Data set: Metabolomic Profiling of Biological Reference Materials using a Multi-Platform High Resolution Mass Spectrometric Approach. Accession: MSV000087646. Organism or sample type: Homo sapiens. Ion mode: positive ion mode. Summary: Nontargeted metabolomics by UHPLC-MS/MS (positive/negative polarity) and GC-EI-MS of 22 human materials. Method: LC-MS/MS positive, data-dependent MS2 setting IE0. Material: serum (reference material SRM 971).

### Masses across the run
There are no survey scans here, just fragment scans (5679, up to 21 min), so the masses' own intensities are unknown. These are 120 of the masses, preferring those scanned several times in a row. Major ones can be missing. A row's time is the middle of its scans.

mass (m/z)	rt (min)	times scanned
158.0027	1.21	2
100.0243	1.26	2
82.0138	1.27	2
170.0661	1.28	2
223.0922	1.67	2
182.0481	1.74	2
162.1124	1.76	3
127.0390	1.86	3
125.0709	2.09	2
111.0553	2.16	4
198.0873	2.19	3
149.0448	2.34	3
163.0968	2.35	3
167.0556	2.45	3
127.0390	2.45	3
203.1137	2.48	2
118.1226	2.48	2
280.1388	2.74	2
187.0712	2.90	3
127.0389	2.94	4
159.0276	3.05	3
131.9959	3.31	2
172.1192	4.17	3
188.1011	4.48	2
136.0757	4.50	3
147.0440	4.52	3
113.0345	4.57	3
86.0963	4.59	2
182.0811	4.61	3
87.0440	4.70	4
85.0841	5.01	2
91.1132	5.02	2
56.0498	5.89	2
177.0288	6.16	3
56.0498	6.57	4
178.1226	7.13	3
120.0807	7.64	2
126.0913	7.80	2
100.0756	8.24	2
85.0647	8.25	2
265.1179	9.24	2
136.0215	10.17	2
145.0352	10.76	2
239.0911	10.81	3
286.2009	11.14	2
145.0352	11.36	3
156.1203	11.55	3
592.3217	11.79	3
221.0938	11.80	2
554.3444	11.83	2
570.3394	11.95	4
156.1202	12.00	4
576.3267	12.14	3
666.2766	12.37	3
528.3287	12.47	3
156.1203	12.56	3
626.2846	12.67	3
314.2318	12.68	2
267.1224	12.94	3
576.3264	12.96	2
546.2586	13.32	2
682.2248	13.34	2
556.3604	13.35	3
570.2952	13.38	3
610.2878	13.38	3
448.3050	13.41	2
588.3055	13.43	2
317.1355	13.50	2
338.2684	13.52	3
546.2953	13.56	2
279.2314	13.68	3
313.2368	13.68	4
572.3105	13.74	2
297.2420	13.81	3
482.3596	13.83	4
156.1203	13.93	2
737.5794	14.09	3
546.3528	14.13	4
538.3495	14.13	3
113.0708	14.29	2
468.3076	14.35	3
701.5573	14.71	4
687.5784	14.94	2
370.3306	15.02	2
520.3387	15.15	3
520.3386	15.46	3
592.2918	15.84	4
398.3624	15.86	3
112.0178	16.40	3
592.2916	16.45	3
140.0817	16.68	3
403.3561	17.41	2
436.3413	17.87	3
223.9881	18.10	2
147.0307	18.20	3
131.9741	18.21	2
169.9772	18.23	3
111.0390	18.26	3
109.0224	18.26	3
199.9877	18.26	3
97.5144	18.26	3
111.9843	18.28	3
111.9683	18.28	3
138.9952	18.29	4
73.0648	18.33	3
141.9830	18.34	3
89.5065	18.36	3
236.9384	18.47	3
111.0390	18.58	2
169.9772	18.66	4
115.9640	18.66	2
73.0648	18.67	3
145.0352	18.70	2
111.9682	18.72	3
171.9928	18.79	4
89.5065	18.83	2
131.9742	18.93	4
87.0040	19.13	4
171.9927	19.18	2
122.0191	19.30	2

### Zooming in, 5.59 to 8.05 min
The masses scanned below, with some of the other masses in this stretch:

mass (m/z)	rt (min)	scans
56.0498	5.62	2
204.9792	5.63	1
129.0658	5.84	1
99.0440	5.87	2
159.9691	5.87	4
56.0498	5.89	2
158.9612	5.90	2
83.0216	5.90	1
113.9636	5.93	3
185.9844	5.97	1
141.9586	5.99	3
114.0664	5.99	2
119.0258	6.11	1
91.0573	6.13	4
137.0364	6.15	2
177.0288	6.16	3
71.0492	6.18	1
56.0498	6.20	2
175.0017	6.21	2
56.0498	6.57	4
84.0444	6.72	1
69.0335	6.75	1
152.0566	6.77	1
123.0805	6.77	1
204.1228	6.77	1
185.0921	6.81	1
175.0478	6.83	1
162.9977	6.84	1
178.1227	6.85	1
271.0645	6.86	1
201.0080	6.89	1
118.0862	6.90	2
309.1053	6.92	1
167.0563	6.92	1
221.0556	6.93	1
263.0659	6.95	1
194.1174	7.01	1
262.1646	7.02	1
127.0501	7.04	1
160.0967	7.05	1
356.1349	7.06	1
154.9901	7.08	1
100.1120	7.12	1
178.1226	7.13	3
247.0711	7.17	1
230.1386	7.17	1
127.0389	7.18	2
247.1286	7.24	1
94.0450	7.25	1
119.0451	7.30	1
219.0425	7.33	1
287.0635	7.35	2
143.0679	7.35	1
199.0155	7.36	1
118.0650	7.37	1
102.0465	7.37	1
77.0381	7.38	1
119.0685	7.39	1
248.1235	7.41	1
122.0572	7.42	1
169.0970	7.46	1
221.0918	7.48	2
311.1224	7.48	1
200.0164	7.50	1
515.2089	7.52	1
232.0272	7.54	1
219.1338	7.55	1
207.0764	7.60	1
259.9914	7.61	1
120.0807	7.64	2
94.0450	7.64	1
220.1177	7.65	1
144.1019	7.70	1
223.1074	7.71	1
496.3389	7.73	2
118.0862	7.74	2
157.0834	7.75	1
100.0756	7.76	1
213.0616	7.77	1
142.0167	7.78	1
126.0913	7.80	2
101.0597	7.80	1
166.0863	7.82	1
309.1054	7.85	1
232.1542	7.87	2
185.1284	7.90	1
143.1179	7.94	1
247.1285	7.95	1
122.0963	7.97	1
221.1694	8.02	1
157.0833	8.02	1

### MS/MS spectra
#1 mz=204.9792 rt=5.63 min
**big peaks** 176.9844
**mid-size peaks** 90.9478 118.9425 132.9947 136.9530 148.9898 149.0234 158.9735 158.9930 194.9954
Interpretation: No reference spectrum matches. Ranked ion formulas (unconfirmed): C6H5O6S+ 0.15. Precursor loses CO to 176.9844, CH2O2 to 158.9735.

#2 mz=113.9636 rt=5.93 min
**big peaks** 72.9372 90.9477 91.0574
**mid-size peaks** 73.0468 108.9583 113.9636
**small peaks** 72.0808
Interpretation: Probably not a sample metabolite as such: iron adduct ion, FeC2H4NO+. Estimated probability 0.97.

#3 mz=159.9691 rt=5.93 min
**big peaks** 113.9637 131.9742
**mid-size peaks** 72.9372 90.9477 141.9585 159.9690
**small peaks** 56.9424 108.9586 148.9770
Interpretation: Reads as inorganic or metal-containing ion. Estimated probability 0.80.

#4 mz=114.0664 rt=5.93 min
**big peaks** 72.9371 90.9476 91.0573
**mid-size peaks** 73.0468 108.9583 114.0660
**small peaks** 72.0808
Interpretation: Tentative composition C4H8N3O+. This spectrum alone may not be enough to confirm it. Some main peaks are unassigned, so the spectrum may be mixed.

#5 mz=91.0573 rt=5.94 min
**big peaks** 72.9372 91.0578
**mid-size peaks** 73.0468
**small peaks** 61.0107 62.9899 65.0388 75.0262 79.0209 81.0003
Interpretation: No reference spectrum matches. No confident formula. Precursor loses H2O to 73.0468.

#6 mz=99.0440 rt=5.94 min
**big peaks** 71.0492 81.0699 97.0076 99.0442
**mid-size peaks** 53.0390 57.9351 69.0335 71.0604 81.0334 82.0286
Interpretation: The ion is C5H7O2+.

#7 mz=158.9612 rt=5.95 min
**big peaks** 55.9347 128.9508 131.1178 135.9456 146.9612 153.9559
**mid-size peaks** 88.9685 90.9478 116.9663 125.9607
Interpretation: Reads as inorganic or metal-containing ion. Estimated probability 0.80.

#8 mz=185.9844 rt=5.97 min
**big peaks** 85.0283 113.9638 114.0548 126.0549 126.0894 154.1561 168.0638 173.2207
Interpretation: Probably not a sample metabolite as such: iron adduct ion, FeC5H8NO3+. This scan alone may not settle the call. Estimated probability 0.89.

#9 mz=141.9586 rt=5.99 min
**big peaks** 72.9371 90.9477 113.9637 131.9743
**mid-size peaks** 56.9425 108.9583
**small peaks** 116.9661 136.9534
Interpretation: Reads as inorganic or metal-containing ion. Estimated probability 0.80.

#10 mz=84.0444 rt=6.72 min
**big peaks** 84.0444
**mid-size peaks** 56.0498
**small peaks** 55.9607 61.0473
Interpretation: Likely formula C4H5NO ([M+H]+, ion C4H6NO+). Estimated probability 0.91.
Candidates for C4H5NO [M+H]+, with the chance of each: 3-methylideneazetidin-2-one, C=C1CNC1=O: 0.06 | allyl isocyanate, C=CCN=C=O: 0.05 | 3-ethenylaziridin-2-one, C=CC1NC1=O: 0.03 | something else: 0.86

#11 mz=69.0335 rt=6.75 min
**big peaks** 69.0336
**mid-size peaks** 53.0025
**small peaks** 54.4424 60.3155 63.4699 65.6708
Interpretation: Tentative composition C4H5O+. This scan alone may not settle the call. Estimated probability 0.70.
Candidates for C4H4O [M+H]+, with the chance of each: bicyclo[1.1.0]butan-2-one, O=C1C2CC12: 0.08 | cyclobutadienol, OC1=CC=C1: 0.03 | something else: 0.89

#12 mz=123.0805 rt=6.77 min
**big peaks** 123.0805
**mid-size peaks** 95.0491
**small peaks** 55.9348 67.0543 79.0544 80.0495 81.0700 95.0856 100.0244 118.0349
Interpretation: Likely formula C8H10O ([M+H]+, ion C8H11O+). Estimated probability 0.90.
Candidates for C8H10O [M+H]+, with the chance of each: 4-Ethylphenol, CCc1ccc(O)cc1: 0.33 | 2-Ethylphenol, CCc1ccccc1O: 0.05 | 3-Ethylphenol, CCc1cccc(O)c1: 0.05 | something else: 0.57

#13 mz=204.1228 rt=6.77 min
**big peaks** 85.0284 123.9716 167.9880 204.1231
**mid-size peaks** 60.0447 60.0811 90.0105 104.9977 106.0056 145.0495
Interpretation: The ion is C9H18NO4+. Estimated probability 1.00.

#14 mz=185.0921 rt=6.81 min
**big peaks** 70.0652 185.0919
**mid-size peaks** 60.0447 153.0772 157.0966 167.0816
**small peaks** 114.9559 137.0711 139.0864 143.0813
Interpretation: The ion is C8H13N2O3+. Estimated probability 1.00.

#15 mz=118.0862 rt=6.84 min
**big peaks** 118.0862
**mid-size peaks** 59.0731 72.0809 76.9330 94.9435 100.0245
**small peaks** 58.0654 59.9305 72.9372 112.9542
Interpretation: The ion is C5H12NO2+.

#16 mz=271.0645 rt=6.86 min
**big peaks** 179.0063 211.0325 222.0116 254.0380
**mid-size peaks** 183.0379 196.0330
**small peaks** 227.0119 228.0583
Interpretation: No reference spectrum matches. Ranked ion formulas (unconfirmed): C7H12N4NaO6+ 0.31. Precursor loses NH3 to 254.0380, C2H5NO2 to 196.0330.

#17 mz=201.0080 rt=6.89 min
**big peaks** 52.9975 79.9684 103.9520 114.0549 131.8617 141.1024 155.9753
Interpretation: Reads as inorganic or metal-containing ion. This scan alone may not settle the call. Estimated probability 0.78.

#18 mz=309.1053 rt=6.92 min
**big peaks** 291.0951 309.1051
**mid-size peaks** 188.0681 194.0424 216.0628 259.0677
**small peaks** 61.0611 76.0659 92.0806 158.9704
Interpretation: Tentative composition C12H18N2NaO6+. Estimated probability 0.82.

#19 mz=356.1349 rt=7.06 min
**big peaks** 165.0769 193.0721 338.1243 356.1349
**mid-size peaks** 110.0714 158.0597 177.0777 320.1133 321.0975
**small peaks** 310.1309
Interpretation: Likely formula C17H17N5O4 ([M+H]+, ion C17H18N5O4+). Estimated probability 0.90.

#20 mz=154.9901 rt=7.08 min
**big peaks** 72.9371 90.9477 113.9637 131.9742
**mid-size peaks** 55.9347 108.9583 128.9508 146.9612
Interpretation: Reads as inorganic or metal-containing ion. Estimated probability 0.80.

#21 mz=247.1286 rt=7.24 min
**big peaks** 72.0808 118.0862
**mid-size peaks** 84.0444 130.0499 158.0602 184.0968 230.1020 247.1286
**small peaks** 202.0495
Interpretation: Tentatively gamma-glutamylvaline, CC(C)C(NC(=O)CCC(N)C(=O)O)C(=O)O (C10H18N2O5, [M+H]+). Estimated probability 0.70. Likely class: Carboxylic acids and derivatives.
Candidates for C10H18N2O5 [M+H]+, with the chance of each: gamma-glutamylvaline, CC(C)C(NC(=O)CCC(N)C(=O)O)C(=O)O: 0.70 | 2-amino-5-[[(1S)-1-carboxybutyl]amino]-5-oxopentanoic acid, CCCC(NC(=O)CCC(N)C(=O)O)C(=O)O: 0.04 | something else: 0.26

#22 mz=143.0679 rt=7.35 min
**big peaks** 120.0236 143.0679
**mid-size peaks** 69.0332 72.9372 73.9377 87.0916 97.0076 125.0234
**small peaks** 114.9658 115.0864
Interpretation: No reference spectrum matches. No confident formula.

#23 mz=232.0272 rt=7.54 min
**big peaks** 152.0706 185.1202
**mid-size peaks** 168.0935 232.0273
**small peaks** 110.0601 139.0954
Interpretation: [M+H]+ of C8H9NO5S, probably Paracetamol sulfate, CC(=O)Nc1ccc(OS(=O)(=O)O)cc1. Estimated probability 0.86. Likely class: Organic sulfuric acids and derivatives.
Candidates for C8H9NO5S [M+H]+, with the chance of each: Paracetamol sulfate, CC(=O)Nc1ccc(OS(=O)(=O)O)cc1: 0.86 | something else: 0.14

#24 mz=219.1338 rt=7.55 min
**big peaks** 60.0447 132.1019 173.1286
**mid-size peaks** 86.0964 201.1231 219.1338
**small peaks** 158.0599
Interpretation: C9H18N2O4, seen as [M+H]+. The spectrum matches Serylleucine, C(=O)(NC(CC(C)C)C(=O)O)C(N)CO (MSI level 2). A positional isomer or stereoisomer could give the same spectrum.

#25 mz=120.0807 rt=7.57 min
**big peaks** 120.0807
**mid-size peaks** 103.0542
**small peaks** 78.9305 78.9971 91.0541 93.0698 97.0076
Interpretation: The ion is C8H10N+. Estimated probability 0.98.

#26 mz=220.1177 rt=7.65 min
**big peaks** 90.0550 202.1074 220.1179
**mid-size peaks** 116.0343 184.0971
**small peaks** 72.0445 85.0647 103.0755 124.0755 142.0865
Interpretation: C9H17NO5, seen as [M+H]+. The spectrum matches pantothenic acid, CC(C)(CO)C(O)C(=O)NCCC(=O)O (MSI level 2). Isomers are not excluded. Belongs to Organooxygen compounds.

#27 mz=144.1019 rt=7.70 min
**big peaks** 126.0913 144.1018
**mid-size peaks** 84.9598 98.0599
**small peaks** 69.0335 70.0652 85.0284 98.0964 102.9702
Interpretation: The ion is C7H14NO2+. Estimated probability 1.00.

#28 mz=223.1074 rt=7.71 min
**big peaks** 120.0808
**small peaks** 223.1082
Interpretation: Likely formula C11H14N2O3 ([M+H]+, ion C11H15N2O3+). Estimated probability 0.90. Likely class: Carboxylic acids and derivatives.
Candidates for C11H14N2O3 [M+H]+, with the chance of each: Glycyl-phenylalanine, NCC(=O)NC(Cc1ccccc1)C(=O)O: 0.30 | something else: 0.70

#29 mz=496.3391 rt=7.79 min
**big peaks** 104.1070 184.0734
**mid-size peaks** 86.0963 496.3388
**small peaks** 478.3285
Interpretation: lysophosphatidylcholine; LPC 16:0; C24H50NO7P; [M+H]+.

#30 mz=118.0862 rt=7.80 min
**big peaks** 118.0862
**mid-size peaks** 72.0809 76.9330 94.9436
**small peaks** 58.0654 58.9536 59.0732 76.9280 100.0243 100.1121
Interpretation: The ion is C5H12NO2+.

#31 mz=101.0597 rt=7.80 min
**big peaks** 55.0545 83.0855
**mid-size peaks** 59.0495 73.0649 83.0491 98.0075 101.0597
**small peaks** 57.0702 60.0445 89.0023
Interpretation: Likely formula C5H8O2 ([M+H]+, ion C5H9O2+). Estimated probability 0.98.
Candidates for C5H8O2 [M+H]+, with the chance of each: Methyl methacrylate, C=C(C)C(=O)OC: 0.26 | Tiglic acid, CC=C(C)C(=O)O: 0.05 | something else: 0.69

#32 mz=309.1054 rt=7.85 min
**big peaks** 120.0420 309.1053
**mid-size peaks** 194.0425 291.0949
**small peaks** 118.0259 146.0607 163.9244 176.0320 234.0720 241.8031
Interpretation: Tentative composition C12H18N2NaO6+. Estimated probability 0.73.

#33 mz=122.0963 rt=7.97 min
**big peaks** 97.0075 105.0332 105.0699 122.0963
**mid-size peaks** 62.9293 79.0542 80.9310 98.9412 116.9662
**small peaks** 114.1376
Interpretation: The ion is C8H12N+.

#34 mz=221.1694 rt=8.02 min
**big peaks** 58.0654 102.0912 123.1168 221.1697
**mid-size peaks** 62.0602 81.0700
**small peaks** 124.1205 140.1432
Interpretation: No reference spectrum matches. No confident formula. Low-mass fragments fit 102.0912 C5H12NO+, 62.0602 C2H8NO+, 58.0654 C3H8N+.

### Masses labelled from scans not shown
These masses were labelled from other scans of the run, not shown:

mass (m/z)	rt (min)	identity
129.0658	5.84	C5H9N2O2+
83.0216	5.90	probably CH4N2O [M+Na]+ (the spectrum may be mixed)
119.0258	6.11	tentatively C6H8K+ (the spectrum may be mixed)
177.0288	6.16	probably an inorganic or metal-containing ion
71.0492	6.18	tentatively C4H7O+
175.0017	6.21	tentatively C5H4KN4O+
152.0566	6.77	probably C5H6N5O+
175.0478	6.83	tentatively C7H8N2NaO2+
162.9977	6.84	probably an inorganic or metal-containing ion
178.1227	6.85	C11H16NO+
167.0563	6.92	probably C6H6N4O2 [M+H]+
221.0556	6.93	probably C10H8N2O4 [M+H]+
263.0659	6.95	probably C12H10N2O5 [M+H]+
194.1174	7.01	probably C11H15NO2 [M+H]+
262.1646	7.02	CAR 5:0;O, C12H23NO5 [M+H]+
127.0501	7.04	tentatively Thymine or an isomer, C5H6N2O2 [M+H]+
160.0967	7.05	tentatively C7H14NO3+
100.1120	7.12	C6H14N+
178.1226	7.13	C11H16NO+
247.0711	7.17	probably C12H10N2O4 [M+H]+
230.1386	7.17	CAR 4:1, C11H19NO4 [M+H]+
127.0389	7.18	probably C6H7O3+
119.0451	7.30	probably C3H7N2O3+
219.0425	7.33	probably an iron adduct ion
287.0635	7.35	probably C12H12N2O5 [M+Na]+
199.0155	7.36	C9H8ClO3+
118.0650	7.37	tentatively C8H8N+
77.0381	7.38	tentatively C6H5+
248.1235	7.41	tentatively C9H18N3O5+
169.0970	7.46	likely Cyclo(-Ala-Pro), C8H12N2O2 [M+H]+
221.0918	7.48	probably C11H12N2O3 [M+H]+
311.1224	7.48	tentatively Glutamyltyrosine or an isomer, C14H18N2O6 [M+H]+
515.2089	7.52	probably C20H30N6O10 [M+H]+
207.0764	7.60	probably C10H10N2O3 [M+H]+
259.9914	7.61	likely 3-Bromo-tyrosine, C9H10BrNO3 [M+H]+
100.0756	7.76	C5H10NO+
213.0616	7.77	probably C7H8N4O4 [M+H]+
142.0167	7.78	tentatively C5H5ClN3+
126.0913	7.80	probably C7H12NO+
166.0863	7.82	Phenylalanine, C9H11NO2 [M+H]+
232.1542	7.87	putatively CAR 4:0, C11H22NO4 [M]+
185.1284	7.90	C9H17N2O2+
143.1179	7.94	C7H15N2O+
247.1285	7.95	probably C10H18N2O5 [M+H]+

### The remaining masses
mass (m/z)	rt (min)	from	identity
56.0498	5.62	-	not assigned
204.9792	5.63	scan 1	not assigned
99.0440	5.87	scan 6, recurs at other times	probably C5H7O2+ (perhaps background, or a peak's tail)
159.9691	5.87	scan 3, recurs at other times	probably an inorganic or metal-containing ion (perhaps background, or a peak's tail)
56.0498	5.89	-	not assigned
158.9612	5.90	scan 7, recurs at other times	probably an inorganic or metal-containing ion (perhaps background, or a peak's tail)
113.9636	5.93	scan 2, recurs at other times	probably an iron adduct ion (perhaps background, or a peak's tail)
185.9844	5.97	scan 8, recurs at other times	probably an iron adduct ion (perhaps background, or a peak's tail)
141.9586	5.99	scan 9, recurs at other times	probably an inorganic or metal-containing ion (perhaps background, or a peak's tail)
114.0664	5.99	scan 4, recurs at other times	tentatively C4H8N3O+ (the spectrum may be mixed) (perhaps background, or a peak's tail)
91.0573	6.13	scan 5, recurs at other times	not assigned (perhaps background, or a peak's tail)
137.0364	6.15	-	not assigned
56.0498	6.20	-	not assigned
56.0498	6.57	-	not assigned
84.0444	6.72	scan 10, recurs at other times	probably C4H5NO [M+H]+ (perhaps background, or a peak's tail)
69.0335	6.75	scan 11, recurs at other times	tentatively C4H5O+ (perhaps background, or a peak's tail)
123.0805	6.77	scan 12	probably C8H10O [M+H]+
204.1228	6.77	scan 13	C9H18NO4+
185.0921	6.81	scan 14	C8H13N2O3+
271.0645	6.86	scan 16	not assigned
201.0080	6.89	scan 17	probably an inorganic or metal-containing ion
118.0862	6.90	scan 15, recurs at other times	probably C5H12NO2+ (perhaps background, or a peak's tail)
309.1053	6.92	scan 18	tentatively C12H18N2NaO6+
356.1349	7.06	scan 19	probably C17H17N5O4 [M+H]+
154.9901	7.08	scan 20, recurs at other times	probably an inorganic or metal-containing ion (perhaps background, or a peak's tail)
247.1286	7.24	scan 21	tentatively gamma-glutamylvaline, C10H18N2O5 [M+H]+
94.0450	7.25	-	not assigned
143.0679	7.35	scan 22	not assigned
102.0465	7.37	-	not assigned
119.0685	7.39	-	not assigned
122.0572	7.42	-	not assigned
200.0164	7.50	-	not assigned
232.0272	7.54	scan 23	likely Paracetamol sulfate, C8H9NO5S [M+H]+
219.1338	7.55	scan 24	putatively Serylleucine or an isomer, C9H18N2O4 [M+H]+
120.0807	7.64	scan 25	C8H10N+
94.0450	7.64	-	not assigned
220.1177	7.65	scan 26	putatively pantothenic acid, C9H17NO5 [M+H]+
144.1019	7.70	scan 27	C7H14NO2+
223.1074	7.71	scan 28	probably C11H14N2O3 [M+H]+
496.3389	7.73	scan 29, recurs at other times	LPC 16:0, C24H50NO7P [M+H]+ (perhaps background, or a peak's tail)
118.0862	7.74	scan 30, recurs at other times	probably C5H12NO2+ (perhaps background, or a peak's tail)
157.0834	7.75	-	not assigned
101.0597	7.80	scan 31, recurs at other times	probably C5H8O2 [M+H]+ (perhaps background, or a peak's tail)
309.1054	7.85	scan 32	tentatively C12H18N2NaO6+
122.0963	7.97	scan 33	probably C8H12N+
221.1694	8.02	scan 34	not assigned
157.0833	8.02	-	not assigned